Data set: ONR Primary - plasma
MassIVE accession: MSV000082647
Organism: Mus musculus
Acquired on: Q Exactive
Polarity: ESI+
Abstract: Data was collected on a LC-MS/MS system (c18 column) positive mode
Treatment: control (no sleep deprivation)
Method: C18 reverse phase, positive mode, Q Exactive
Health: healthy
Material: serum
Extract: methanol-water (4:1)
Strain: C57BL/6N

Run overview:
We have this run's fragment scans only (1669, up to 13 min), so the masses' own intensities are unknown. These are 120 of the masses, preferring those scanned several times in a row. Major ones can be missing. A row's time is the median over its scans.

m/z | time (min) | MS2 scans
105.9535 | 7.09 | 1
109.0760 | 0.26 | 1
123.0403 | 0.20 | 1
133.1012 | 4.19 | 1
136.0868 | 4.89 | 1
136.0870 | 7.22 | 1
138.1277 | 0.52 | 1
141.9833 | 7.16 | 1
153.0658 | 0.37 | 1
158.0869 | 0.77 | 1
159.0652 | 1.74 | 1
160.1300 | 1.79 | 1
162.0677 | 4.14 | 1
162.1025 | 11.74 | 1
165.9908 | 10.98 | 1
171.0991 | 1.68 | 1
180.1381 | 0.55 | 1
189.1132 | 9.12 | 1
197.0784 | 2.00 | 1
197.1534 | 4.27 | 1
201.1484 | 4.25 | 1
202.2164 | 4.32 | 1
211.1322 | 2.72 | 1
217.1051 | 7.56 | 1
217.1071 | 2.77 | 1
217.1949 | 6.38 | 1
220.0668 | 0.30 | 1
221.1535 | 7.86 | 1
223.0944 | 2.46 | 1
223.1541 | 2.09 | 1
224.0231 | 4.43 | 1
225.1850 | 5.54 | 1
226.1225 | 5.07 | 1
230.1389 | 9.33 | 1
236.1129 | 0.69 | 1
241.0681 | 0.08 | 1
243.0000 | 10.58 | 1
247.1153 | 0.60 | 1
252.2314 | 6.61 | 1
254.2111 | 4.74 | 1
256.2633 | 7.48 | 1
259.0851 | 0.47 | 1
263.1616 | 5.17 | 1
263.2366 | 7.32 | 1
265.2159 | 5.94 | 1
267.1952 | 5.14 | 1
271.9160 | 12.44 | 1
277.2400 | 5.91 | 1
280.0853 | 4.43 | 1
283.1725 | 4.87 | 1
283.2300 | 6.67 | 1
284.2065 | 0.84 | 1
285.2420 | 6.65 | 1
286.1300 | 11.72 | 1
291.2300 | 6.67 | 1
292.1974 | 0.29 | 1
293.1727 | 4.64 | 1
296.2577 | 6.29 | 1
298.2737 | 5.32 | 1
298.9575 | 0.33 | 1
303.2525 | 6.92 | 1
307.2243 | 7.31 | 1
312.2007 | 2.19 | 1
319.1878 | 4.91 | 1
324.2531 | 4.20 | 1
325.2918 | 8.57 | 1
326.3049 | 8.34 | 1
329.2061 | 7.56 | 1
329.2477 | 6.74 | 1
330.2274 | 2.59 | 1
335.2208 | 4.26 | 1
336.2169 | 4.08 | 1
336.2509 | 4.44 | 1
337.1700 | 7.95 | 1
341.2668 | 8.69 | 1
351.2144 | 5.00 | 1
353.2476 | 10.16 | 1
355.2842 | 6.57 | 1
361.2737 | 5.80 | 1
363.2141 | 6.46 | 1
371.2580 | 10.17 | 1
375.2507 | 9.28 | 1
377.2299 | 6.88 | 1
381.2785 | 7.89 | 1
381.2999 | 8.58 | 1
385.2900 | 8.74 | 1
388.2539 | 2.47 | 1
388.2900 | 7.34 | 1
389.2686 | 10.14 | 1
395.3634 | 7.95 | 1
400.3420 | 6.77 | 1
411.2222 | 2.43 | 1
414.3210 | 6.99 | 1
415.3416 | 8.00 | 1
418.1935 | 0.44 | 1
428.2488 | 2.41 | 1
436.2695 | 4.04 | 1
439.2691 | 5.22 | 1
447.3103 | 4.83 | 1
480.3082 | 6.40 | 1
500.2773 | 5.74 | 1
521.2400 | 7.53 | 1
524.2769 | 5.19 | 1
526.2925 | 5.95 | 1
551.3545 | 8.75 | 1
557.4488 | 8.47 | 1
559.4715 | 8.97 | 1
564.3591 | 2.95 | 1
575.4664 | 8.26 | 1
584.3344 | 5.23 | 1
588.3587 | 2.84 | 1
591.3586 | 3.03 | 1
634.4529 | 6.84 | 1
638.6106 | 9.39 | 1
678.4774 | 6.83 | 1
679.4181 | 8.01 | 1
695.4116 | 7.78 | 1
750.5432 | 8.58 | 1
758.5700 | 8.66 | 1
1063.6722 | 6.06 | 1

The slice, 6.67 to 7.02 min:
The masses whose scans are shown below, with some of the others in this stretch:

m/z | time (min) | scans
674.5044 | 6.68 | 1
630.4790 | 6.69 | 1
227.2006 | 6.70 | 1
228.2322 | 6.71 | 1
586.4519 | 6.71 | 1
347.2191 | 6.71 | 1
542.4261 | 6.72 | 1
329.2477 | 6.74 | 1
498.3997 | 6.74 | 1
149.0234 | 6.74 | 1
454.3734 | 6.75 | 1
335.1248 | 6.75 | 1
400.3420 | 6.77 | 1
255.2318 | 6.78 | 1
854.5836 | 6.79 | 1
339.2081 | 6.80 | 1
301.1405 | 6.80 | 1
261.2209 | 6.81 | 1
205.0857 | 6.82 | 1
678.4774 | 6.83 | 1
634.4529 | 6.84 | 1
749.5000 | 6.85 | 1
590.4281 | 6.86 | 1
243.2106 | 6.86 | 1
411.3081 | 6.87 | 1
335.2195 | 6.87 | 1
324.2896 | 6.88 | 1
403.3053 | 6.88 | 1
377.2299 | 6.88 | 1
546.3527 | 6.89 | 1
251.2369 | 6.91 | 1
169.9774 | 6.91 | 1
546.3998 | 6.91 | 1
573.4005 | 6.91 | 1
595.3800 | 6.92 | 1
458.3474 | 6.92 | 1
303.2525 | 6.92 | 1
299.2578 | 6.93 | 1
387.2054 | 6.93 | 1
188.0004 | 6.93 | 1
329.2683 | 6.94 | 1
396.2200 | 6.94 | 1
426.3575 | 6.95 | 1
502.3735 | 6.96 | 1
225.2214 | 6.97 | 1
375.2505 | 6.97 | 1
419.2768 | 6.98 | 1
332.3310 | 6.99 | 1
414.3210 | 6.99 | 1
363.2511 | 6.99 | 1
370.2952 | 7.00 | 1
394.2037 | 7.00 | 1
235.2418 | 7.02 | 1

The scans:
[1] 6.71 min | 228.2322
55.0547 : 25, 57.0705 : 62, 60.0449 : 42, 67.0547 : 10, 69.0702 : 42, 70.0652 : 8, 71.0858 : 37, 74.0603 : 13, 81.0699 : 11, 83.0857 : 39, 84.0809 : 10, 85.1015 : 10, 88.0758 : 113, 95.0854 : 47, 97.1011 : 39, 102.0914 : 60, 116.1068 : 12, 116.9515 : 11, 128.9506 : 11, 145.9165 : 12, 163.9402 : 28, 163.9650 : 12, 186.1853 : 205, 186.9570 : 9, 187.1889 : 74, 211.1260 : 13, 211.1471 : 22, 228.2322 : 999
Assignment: Ion C14H30NO+, likely [M+H]+ of C14H29NO; structure open.
Fragment ions: 228.2322: C14H30NO+ precursor; 186.1853: C11H24NO+ (C3H6 lost); 116.1068: C6H14NO+ (C8H16 lost); 102.0914: C5H12NO+ (C9H18 lost); 97.1011: C7H13+ (C7H17NO lost); 95.0854: C7H11+; 88.0758: C4H10NO+ (C10H20 lost); 85.1015: C6H13+ (C8H17NO lost); 84.0809: C5H10N+ (C9H20O lost); 83.0857: C6H11+ (C8H19NO lost); 81.0699: C6H9+; 74.0603: C3H8NO+ (C11H22 lost); 71.0858: C5H11+ (C9H19NO lost); 70.0652: C4H8N+ (C10H22O lost); 69.0702: C5H9+ (C9H21NO lost); 67.0547: C5H7+; 60.0449: C2H6NO+ (C12H24 lost); 57.0705: C4H9+ (C10H21NO lost); 55.0547: C4H7+ (C10H23NO lost)

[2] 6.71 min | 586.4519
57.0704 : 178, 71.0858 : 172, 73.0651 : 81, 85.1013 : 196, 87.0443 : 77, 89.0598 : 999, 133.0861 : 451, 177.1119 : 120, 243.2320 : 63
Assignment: Level 3: related to the [M+NH4]+ ion of Polidocanol, CCCCCCCCCCCCOCCOCCOCCOCCOCCOCCOCCOCCOCCO, with -CH2 (-14.0157 Da). Ion C29H64NO10+, neutral C29H60O10. Most simply one CH2 fewer (demethylated form or lower homolog), position undetermined. Treat the relationship as a lead only.
Fragment ions: 243.2320: C15H31O2+; 177.1119: C8H17O4+; 133.0861: C6H13O3+; 89.0598: C4H9O2+; 87.0443: C4H7O2+; 85.1013: C6H13+; 73.0651: C4H9O+; 71.0858: C5H11+; 57.0704: C4H9+

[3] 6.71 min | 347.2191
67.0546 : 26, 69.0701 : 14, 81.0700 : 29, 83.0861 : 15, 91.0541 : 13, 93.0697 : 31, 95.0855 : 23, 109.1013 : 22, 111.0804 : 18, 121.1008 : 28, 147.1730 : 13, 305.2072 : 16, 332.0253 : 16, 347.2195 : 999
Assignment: Ion formula C19H32NaO4+; adduct and structure open. Another ion of the same compound would help confirm this.
Fragment ions: 347.2195: C19H32NaO4+ precursor; 121.1008: C9H13+; 111.0804: C7H11O+; 109.1013: C8H13+; 95.0855: C7H11+; 93.0697: C7H9+; 91.0541: C7H7+; 83.0861: C6H11+; 81.0700: C6H9+; 69.0701: C5H9+; 67.0546: C5H7+

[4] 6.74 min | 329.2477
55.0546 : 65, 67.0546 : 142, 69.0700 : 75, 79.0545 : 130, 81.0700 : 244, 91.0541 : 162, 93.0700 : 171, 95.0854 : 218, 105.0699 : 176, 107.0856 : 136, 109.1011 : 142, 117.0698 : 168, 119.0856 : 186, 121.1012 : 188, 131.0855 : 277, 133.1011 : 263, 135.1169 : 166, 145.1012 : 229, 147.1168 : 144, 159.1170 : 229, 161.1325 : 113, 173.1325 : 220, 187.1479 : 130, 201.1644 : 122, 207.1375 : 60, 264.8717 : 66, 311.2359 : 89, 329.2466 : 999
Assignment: Ion formula C22H33O2+; adduct and structure open.
Fragment ions: 329.2466: C22H33O2+ precursor; 311.2359: C22H31O+ (H2O lost); 207.1375: C13H19O2+ (C9H14 lost); 201.1644: C15H21+ (C7H12O2 lost); 187.1479: C14H19+ (C8H14O2 lost); 173.1325: C13H17+ (C9H16O2 lost); 161.1325: C12H17+ (C10H16O2 lost); 159.1170: C12H15+ (C10H18O2 lost); 147.1168: C11H15+ (C11H18O2 lost); 145.1012: C11H13+ (C11H20O2 lost); 135.1169: C10H15+ (C12H18O2 lost); 133.1011: C10H13+ (C12H20O2 lost); 131.0855: C10H11+ (C12H22O2 lost); 121.1012: C9H13+; 119.0856: C9H11+; 117.0698: C9H9+; 109.1011: C8H13+; 107.0856: C8H11+; 105.0699: C8H9+; 95.0854: C7H11+; 93.0700: C7H9+; 91.0541: C7H7+; 81.0700: C6H9+; 79.0545: C6H7+; 69.0700: C5H9+; 67.0546: C5H7+; 55.0546: C4H7+

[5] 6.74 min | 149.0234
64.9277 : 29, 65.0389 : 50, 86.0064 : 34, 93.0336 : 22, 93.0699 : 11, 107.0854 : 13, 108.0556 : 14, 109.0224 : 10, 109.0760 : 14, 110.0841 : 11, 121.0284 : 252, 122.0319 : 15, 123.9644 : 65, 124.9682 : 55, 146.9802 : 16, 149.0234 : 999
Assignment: Ion formula C8H5O3+; adduct and structure open.
Fragment ions: 149.0234: C8H5O3+ precursor; 121.0284: C7H5O2+ (CO lost); 93.0336: C6H5O+ (C2O2 lost); 65.0389: C5H5+ (C3O3 lost)

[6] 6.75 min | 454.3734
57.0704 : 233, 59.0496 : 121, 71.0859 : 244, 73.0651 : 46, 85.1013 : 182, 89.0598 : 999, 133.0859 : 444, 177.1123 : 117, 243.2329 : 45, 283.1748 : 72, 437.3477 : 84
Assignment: [M+NH4]+ of C23H48O7; a weak lead is CCCCCCCCCCCOCCOCCOCCOCCOCCOCCO or something close to it. Likely class: Organooxygen compounds.
Fragment ions: 437.3477: C23H49O7+ (NH3 lost); 283.1748: C12H27O7+ (C11H25N lost); 243.2329: C15H31O2+; 177.1123: C8H17O4+; 133.0859: C6H13O3+; 89.0598: C4H9O2+; 85.1013: C6H13+; 73.0651: C4H9O+; 71.0859: C5H11+; 59.0496: C3H7O+; 57.0704: C4H9+

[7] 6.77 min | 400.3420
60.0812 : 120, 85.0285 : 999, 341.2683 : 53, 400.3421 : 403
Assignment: Ion formula C23H46NO4+; adduct and structure open.
Fragment ions: 400.3421: C23H46NO4+ precursor; 341.2683: C20H37O4+ (C3H9N lost); 85.0285: C4H5O2+; 60.0812: C3H10N+

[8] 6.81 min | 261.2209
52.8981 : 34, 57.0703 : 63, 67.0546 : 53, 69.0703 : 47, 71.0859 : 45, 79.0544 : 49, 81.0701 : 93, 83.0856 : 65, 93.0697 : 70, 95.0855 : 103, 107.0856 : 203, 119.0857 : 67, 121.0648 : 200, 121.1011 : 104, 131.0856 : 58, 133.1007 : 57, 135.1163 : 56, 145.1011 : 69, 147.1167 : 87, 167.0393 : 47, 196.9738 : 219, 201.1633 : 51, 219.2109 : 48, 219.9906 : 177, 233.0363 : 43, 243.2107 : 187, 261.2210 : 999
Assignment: Ion formula C18H29O+; adduct and structure open.
Fragment ions: 261.2210: C18H29O+ precursor; 243.2107: C18H27+ (H2O lost); 219.2109: C16H27+ (C2H2O lost); 201.1633: C15H21+ (C3H8O lost); 147.1167: C11H15+ (C7H14O lost); 145.1011: C11H13+ (C7H16O lost); 135.1163: C10H15+ (C8H14O lost); 133.1007: C10H13+ (C8H16O lost); 131.0856: C10H11+ (C8H18O lost); 121.1011: C9H13+ (C9H16O lost); 121.0648: C8H9O+ (C10H20 lost); 119.0857: C9H11+ (C9H18O lost); 107.0856: C8H11+ (C10H18O lost); 95.0855: C7H11+ (C11H18O lost); 93.0697: C7H9+ (C11H20O lost); 83.0856: C6H11+ (C12H18O lost); 81.0701: C6H9+ (C12H20O lost); 79.0544: C6H7+ (C12H22O lost); 71.0859: C5H11+ (C13H18O lost); 69.0703: C5H9+ (C13H20O lost); 67.0546: C5H7+ (C13H22O lost); 57.0703: C4H9+

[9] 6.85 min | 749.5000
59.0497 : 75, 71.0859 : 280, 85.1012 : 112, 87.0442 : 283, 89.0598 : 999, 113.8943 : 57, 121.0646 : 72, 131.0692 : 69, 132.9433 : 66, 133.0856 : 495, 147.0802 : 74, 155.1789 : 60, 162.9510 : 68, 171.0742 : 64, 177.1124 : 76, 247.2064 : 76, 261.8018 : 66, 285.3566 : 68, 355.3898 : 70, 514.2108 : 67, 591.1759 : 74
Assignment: Tentatively CCCCCCCCCc1ccc(OCCOCCOCCOCCOCCOCCOCCOCCOCCOCCOCCOCCO)cc1 (C39H72O13, [M+H]+).
Fragment ions: 247.2064: C17H27O+; 177.1124: C8H17O4+; 155.1789: C11H23+; 147.0802: C10H11O+; 133.0856: C6H13O3+; 121.0646: C8H9O+; 89.0598: C4H9O2+; 87.0442: C4H7O2+; 85.1012: C6H13+; 71.0859: C5H11+; 59.0497: C3H7O+
Structure candidates for C39H72O13 [M+H]+, most likely first: CCCCCCCCCc1ccc(OCCOCCOCCOCCOCCOCCOCCOCCOCCOCCOCCOCCO)cc1: 61%; something else: 39%

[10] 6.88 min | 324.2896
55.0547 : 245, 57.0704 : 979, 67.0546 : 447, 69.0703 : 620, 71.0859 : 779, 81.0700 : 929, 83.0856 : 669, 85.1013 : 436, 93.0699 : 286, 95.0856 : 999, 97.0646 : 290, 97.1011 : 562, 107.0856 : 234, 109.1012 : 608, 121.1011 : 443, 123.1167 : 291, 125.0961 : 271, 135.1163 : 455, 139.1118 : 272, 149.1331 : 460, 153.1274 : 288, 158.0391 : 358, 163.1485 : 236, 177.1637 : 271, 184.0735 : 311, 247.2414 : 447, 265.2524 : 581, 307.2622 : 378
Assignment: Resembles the [M+H]+ spectrum of FA 18:1 amide (m/z 282.2791); the precursor differs by +C2H2O. Ion C20H38NO2+, neutral C20H37NO2. The formula is firmer than the structure.
Fragment ions: 307.2622: C20H35O2+ (NH3 lost); 265.2524: C18H33O+ (C2H5NO lost); 247.2414: C18H31+ (C2H7NO2 lost); 177.1637: C13H21+ (C7H17NO2 lost); 163.1485: C12H19+ (C8H19NO2 lost); 153.1274: C10H17O+ (C10H21NO lost); 149.1331: C11H17+ (C9H21NO2 lost); 139.1118: C9H15O+ (C11H23NO lost); 135.1163: C10H15+ (C10H23NO2 lost); 125.0961: C8H13O+ (C12H25NO lost); 123.1167: C9H15+; 121.1011: C9H13+; 109.1012: C8H13+; 107.0856: C8H11+; 97.1011: C7H13+; 97.0646: C6H9O+; 95.0856: C7H11+; 93.0699: C7H9+; 85.1013: C6H13+; 83.0856: C6H11+; 81.0700: C6H9+; 71.0859: C5H11+; 69.0703: C5H9+; 67.0546: C5H7+; 57.0704: C4H9+; 55.0547: C4H7+

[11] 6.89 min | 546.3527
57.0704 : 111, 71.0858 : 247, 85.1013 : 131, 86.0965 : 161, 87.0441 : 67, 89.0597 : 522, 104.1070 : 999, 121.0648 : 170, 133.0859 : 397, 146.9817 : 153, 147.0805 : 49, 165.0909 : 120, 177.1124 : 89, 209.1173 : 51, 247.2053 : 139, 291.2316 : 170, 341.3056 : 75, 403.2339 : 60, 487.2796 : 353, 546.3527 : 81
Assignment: [M+Na]+ of C26H54NO7P. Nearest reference: LPC 18:0; the fit is partial. Branching and the place of the chain on the backbone are not determined.
Fragment ions: 546.3527: C26H54NNaO7P+ precursor; 487.2796: C23H45NaO7P+ (C3H9N lost); 341.3056: C21H41O3+; 291.2316: C19H31O2+; 146.9817: C2H5NaO4P+; 121.0648: C8H9O+; 104.1070: C5H14NO+; 86.0965: C5H12N+

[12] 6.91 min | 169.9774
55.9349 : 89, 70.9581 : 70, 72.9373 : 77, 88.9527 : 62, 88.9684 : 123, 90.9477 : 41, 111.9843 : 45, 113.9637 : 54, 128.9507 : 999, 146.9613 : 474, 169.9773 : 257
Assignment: Likely inorganic or metal-containing ion.

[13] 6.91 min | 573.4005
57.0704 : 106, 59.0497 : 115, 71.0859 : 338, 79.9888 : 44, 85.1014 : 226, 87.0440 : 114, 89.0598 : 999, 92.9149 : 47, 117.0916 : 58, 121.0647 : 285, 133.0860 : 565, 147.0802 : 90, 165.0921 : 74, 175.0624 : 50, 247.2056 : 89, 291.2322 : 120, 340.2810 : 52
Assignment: [M+H]+ of C31H56O9; a weak lead is CCCCCCCCCc1ccc(OCCOCCOCCOCCOCCOCCOCCOCCO)cc1 or something close to it. Likely class: Phenol ethers.
Fragment ions: 291.2322: C19H31O2+; 247.2056: C17H27O+; 147.0802: C10H11O+; 121.0647: C8H9O+; 117.0916: C6H13O2+; 87.0440: C4H7O2+; 85.1014: C6H13+; 71.0859: C5H11+; 59.0497: C3H7O+; 57.0704: C4H9+
Structure candidates for C31H56O9 [M+H]+, most likely first: CCCCCCCCCc1ccc(OCCOCCOCCOCCOCCOCCOCCOCCO)cc1: 36%; CCCCCCC(C)(C)c1ccc(OCCOCCOCCOCCOCCOCCOCCOCCO)cc1: 4%; CCCCC(CCCC)c1ccc(OCCOCCOCCOCCOCCOCCOCCOCCO)cc1: 3%; something else: 57%

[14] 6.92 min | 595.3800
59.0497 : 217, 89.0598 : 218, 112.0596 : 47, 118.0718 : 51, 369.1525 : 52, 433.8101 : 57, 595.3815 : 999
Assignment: [M+Na]+ of C31H56O9; a weak lead is CCCCCCCCCc1ccc(OCCOCCOCCOCCOCCOCCOCCOCCO)cc1 or something close to it. Another ion of the same compound would help confirm this.
Fragment ions: 595.3815: C31H56NaO9+ precursor; 369.1525: C16H26NaO8+; 59.0497: C3H7O+

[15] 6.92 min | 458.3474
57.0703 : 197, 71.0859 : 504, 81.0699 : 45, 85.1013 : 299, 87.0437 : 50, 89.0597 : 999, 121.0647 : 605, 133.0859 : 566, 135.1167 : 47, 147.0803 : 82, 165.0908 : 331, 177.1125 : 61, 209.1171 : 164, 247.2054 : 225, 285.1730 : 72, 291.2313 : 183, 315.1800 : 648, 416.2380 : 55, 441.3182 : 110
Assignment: Ion formula C25H48NO6+; adduct and structure open. Likely class: Benzene and substituted derivatives.
Fragment ions: 315.1800: C16H27O6+ (C9H21N lost); 247.2054: C17H27O+; 209.1171: C12H17O3+; 165.0908: C10H13O2+; 147.0803: C10H11O+; 135.1167: C10H15+; 121.0647: C8H9O+; 87.0437: C4H7O2+; 85.1013: C6H13+; 81.0699: C6H9+; 71.0859: C5H11+; 57.0703: C4H9+

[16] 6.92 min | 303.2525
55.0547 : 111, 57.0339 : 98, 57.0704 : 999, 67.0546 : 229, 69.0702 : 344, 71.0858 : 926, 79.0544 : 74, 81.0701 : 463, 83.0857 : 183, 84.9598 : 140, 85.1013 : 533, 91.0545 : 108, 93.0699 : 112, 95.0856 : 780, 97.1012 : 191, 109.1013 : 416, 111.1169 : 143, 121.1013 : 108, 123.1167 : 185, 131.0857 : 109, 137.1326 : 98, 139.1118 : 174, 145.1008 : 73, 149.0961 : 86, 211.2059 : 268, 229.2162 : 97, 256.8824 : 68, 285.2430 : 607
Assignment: Ion C17H35O4+, likely [M+H]+ of C17H34O4; structure open. Likely class: Glycerolipids.
Fragment ions: 285.2430: C17H33O3+ (H2O lost); 229.2162: C14H29O2+ (C3H6O2 lost); 211.2059: C14H27O+ (C3H8O3 lost); 149.0961: C10H13O+; 145.1008: C11H13+; 139.1118: C9H15O+; 137.1326: C10H17+; 131.0857: C10H11+; 123.1167: C9H15+; 121.1013: C9H13+; 111.1169: C8H15+ (C9H20O4 lost); 109.1013: C8H13+; 97.1012: C7H13+; 95.0856: C7H11+; 93.0699: C7H9+; 91.0545: C7H7+; 85.1013: C6H13+; 83.0857: C6H11+; 81.0701: C6H9+; 79.0544: C6H7+; 71.0858: C5H11+; 69.0702: C5H9+; 67.0546: C5H7+; 57.0704: C4H9+; 57.0339: C3H5O+; 55.0547: C4H7+

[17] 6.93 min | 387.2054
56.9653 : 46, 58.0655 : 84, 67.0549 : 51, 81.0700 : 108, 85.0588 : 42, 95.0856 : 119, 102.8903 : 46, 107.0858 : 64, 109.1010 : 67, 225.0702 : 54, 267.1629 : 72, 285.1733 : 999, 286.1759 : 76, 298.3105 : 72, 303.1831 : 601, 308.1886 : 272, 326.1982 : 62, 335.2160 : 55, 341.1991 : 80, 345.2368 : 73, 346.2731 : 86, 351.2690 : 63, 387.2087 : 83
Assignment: Small ions: 109.1010 C8H13+, 107.0858 C8H11+, 95.0856 C7H11+, 81.0700 C6H9+, 58.0655 C3H8N+. No confident formula. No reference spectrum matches.

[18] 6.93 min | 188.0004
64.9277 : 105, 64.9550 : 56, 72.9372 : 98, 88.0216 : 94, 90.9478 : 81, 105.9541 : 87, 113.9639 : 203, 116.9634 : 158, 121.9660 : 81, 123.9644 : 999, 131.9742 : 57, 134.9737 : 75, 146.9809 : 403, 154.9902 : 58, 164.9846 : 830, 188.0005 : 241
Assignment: Likely inorganic or metal-containing ion.

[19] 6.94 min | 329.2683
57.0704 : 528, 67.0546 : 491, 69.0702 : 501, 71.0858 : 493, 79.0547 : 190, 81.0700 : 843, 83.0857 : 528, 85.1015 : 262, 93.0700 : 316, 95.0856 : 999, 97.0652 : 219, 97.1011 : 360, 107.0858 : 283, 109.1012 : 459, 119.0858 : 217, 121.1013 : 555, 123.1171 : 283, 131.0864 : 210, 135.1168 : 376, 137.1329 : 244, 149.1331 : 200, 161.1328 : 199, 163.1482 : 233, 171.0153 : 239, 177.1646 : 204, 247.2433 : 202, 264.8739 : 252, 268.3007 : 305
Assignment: Likely Nonadecandioic acid, O=C(O)CCCCCCCCCCCCCCCCCC(=O)O or a close isomer (C19H36O4, [M+H]+).
Fragment ions: 177.1646: C13H21+; 163.1482: C12H19+; 161.1328: C12H17+; 149.1331: C11H17+; 137.1329: C10H17+ (C9H20O4 lost); 135.1168: C10H15+; 131.0864: C10H11+; 123.1171: C9H15+; 121.1013: C9H13+; 119.0858: C9H11+; 109.1012: C8H13+; 107.0858: C8H11+; 97.1011: C7H13+; 97.0652: C6H9O+; 95.0856: C7H11+; 93.0700: C7H9+; 85.1015: C6H13+; 83.0857: C6H11+; 81.0700: C6H9+; 79.0547: C6H7+; 71.0858: C5H11+; 69.0702: C5H9+; 67.0546: C5H7+; 57.0704: C4H9+

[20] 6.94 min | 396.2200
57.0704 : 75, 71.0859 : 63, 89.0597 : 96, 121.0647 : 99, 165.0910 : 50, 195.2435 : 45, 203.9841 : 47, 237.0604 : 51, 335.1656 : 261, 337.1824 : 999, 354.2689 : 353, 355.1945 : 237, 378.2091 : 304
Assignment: Mass differences fit H2O to 378.2091. Small ions: 121.0647 C8H9O+, 89.0597 C4H9O2+, 71.0859 C5H11+, 57.0704 C4H9+. No confident formula. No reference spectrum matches.

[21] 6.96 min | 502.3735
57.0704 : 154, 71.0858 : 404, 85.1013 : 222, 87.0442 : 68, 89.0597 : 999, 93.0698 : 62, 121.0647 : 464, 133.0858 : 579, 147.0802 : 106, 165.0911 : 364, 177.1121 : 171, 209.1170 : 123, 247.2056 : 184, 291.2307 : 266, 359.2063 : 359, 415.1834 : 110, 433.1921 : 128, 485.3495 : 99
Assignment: Ion formula C27H52NO7+; adduct and structure open.
Fragment ions: 359.2063: C18H31O7+ (C9H21N lost); 247.2056: C17H27O+; 209.1170: C12H17O3+; 165.0911: C10H13O2+; 147.0802: C10H11O+; 121.0647: C8H9O+; 93.0698: C7H9+; 87.0442: C4H7O2+; 85.1013: C6H13+; 71.0858: C5H11+; 57.0704: C4H9+

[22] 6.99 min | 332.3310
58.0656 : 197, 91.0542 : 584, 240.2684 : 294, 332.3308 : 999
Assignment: Ion formula C23H42N+; adduct and structure open. Likely class: Benzene and substituted derivatives.
Fragment ions: 332.3308: C23H42N+ precursor; 240.2684: C16H34N+ (C7H8 lost); 91.0542: C7H7+; 58.0656: C3H8N+

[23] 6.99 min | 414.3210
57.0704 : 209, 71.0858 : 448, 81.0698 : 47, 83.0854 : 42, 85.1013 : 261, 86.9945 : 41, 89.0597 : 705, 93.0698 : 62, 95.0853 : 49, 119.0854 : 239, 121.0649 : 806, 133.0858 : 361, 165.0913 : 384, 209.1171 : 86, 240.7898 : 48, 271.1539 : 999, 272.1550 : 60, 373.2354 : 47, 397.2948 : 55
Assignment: Ion formula C23H44NO5+; adduct and structure open.
Fragment ions: 397.2948: C23H41O5+ (NH3 lost); 271.1539: C14H23O5+ (C9H21N lost); 209.1171: C12H17O3+; 165.0913: C10H13O2+; 121.0649: C8H9O+; 119.0854: C9H11+; 95.0853: C7H11+; 93.0698: C7H9+; 85.1013: C6H13+; 83.0854: C6H11+; 81.0698: C6H9+; 71.0858: C5H11+; 57.0704: C4H9+

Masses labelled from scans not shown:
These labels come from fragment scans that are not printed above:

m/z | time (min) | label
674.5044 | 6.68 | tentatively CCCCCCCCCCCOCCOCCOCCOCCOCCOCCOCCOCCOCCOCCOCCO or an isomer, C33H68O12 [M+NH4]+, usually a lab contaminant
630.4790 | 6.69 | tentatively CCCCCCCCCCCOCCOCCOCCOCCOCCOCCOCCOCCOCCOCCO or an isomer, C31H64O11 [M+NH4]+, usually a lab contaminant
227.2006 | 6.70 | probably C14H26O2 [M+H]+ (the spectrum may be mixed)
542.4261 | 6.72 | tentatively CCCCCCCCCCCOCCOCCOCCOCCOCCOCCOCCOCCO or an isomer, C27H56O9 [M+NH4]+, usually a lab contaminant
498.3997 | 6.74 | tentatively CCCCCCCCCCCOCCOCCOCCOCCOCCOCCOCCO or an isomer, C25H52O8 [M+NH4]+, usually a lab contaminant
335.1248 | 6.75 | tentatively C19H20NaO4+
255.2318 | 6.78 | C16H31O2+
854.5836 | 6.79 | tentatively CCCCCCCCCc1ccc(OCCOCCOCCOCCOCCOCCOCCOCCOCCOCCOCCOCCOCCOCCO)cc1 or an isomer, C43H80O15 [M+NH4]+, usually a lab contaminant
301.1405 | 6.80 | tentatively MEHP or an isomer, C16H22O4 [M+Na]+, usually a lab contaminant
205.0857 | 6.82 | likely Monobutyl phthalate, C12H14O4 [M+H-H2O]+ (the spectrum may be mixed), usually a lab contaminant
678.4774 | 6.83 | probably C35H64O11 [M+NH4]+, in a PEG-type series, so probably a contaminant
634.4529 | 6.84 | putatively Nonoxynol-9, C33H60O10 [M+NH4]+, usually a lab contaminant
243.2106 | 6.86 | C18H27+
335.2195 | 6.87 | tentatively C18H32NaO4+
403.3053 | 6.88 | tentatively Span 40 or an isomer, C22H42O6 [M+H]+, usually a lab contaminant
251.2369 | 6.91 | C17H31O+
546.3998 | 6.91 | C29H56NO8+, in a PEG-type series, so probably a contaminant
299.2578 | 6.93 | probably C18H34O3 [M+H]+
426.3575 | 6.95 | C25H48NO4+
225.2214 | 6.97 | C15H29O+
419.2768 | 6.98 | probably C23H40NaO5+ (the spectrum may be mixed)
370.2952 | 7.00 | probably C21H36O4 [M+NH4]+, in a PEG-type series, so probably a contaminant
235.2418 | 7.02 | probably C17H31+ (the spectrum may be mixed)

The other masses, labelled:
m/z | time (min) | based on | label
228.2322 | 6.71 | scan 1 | probably C14H29NO [M+H]+
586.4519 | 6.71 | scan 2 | probably C29H60O10 [M+NH4]+, in a PEG-type series, so probably a contaminant
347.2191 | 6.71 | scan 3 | probably C19H32NaO4+
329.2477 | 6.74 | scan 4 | C22H33O2+
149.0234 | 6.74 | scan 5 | C8H5O3+
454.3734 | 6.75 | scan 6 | tentatively CCCCCCCCCCCOCCOCCOCCOCCOCCOCCO or an isomer, C23H48O7 [M+NH4]+, usually a lab contaminant
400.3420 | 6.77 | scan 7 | C23H46NO4+
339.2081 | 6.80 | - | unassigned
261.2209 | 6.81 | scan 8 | C18H29O+
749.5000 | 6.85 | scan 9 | tentatively CCCCCCCCCc1ccc(OCCOCCOCCOCCOCCOCCOCCOCCOCCOCCOCCOCCO)cc1, C39H72O13 [M+H]+, usually a lab contaminant
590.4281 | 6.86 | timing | probably [M+NH4]+ of the molecule that gives 573.4005 (tentatively CCCCCCCCCc1ccc(OCCOCCOCCOCCOCCOCCOCCOCCO)cc1 or an isomer), usually a lab contaminant
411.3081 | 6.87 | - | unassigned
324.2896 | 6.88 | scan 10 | probably C20H37NO2 [M+H]+
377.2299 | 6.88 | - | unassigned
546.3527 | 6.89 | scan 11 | tentatively LPC 18:0 or an isomer, C26H54NO7P [M+Na]+
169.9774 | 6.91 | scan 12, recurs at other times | probably an inorganic or metal-containing ion (perhaps background, or a peak's tail)
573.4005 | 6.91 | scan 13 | tentatively CCCCCCCCCc1ccc(OCCOCCOCCOCCOCCOCCOCCOCCO)cc1 or an isomer, C31H56O9 [M+H]+, usually a lab contaminant
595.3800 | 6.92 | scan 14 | tentatively CCCCCCCCCc1ccc(OCCOCCOCCOCCOCCOCCOCCOCCO)cc1 or an isomer, C31H56O9 [M+Na]+, usually a lab contaminant
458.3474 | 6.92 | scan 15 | C25H48NO6+, in a PEG-type series, so probably a contaminant
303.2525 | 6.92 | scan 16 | probably C17H34O4 [M+H]+
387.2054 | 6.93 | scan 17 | unassigned
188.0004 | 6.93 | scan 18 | probably an inorganic or metal-containing ion
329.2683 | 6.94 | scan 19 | likely Nonadecandioic acid or an isomer, C19H36O4 [M+H]+
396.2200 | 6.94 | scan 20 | unassigned
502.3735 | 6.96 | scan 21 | C27H52NO7+, in a PEG-type series, so probably a contaminant
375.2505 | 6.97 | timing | probably [M+Na]+ of the molecule that gives 370.2952 (C21H36O4), in a PEG-type series, so probably a contaminant
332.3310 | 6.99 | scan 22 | C23H42N+
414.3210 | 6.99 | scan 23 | C23H44NO5+, in a PEG-type series, so probably a contaminant
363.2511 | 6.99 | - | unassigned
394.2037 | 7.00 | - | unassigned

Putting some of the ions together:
- At 6.91 min, 2 masses probably come from one molecule, tentatively CCCCCCCCCc1ccc(OCCOCCOCCOCCOCCOCCOCCOCCO)cc1 or an isomer (C31H56O9), usually a lab contaminant: 573.4005 [M+H]+ and 590.4281 [M+NH4]+.
- At 7.00 min, 2 masses probably come from one molecule, C21H36O4, in a PEG-type series, so probably a contaminant: 370.2952 [M+NH4]+ and 375.2505 [M+Na]+.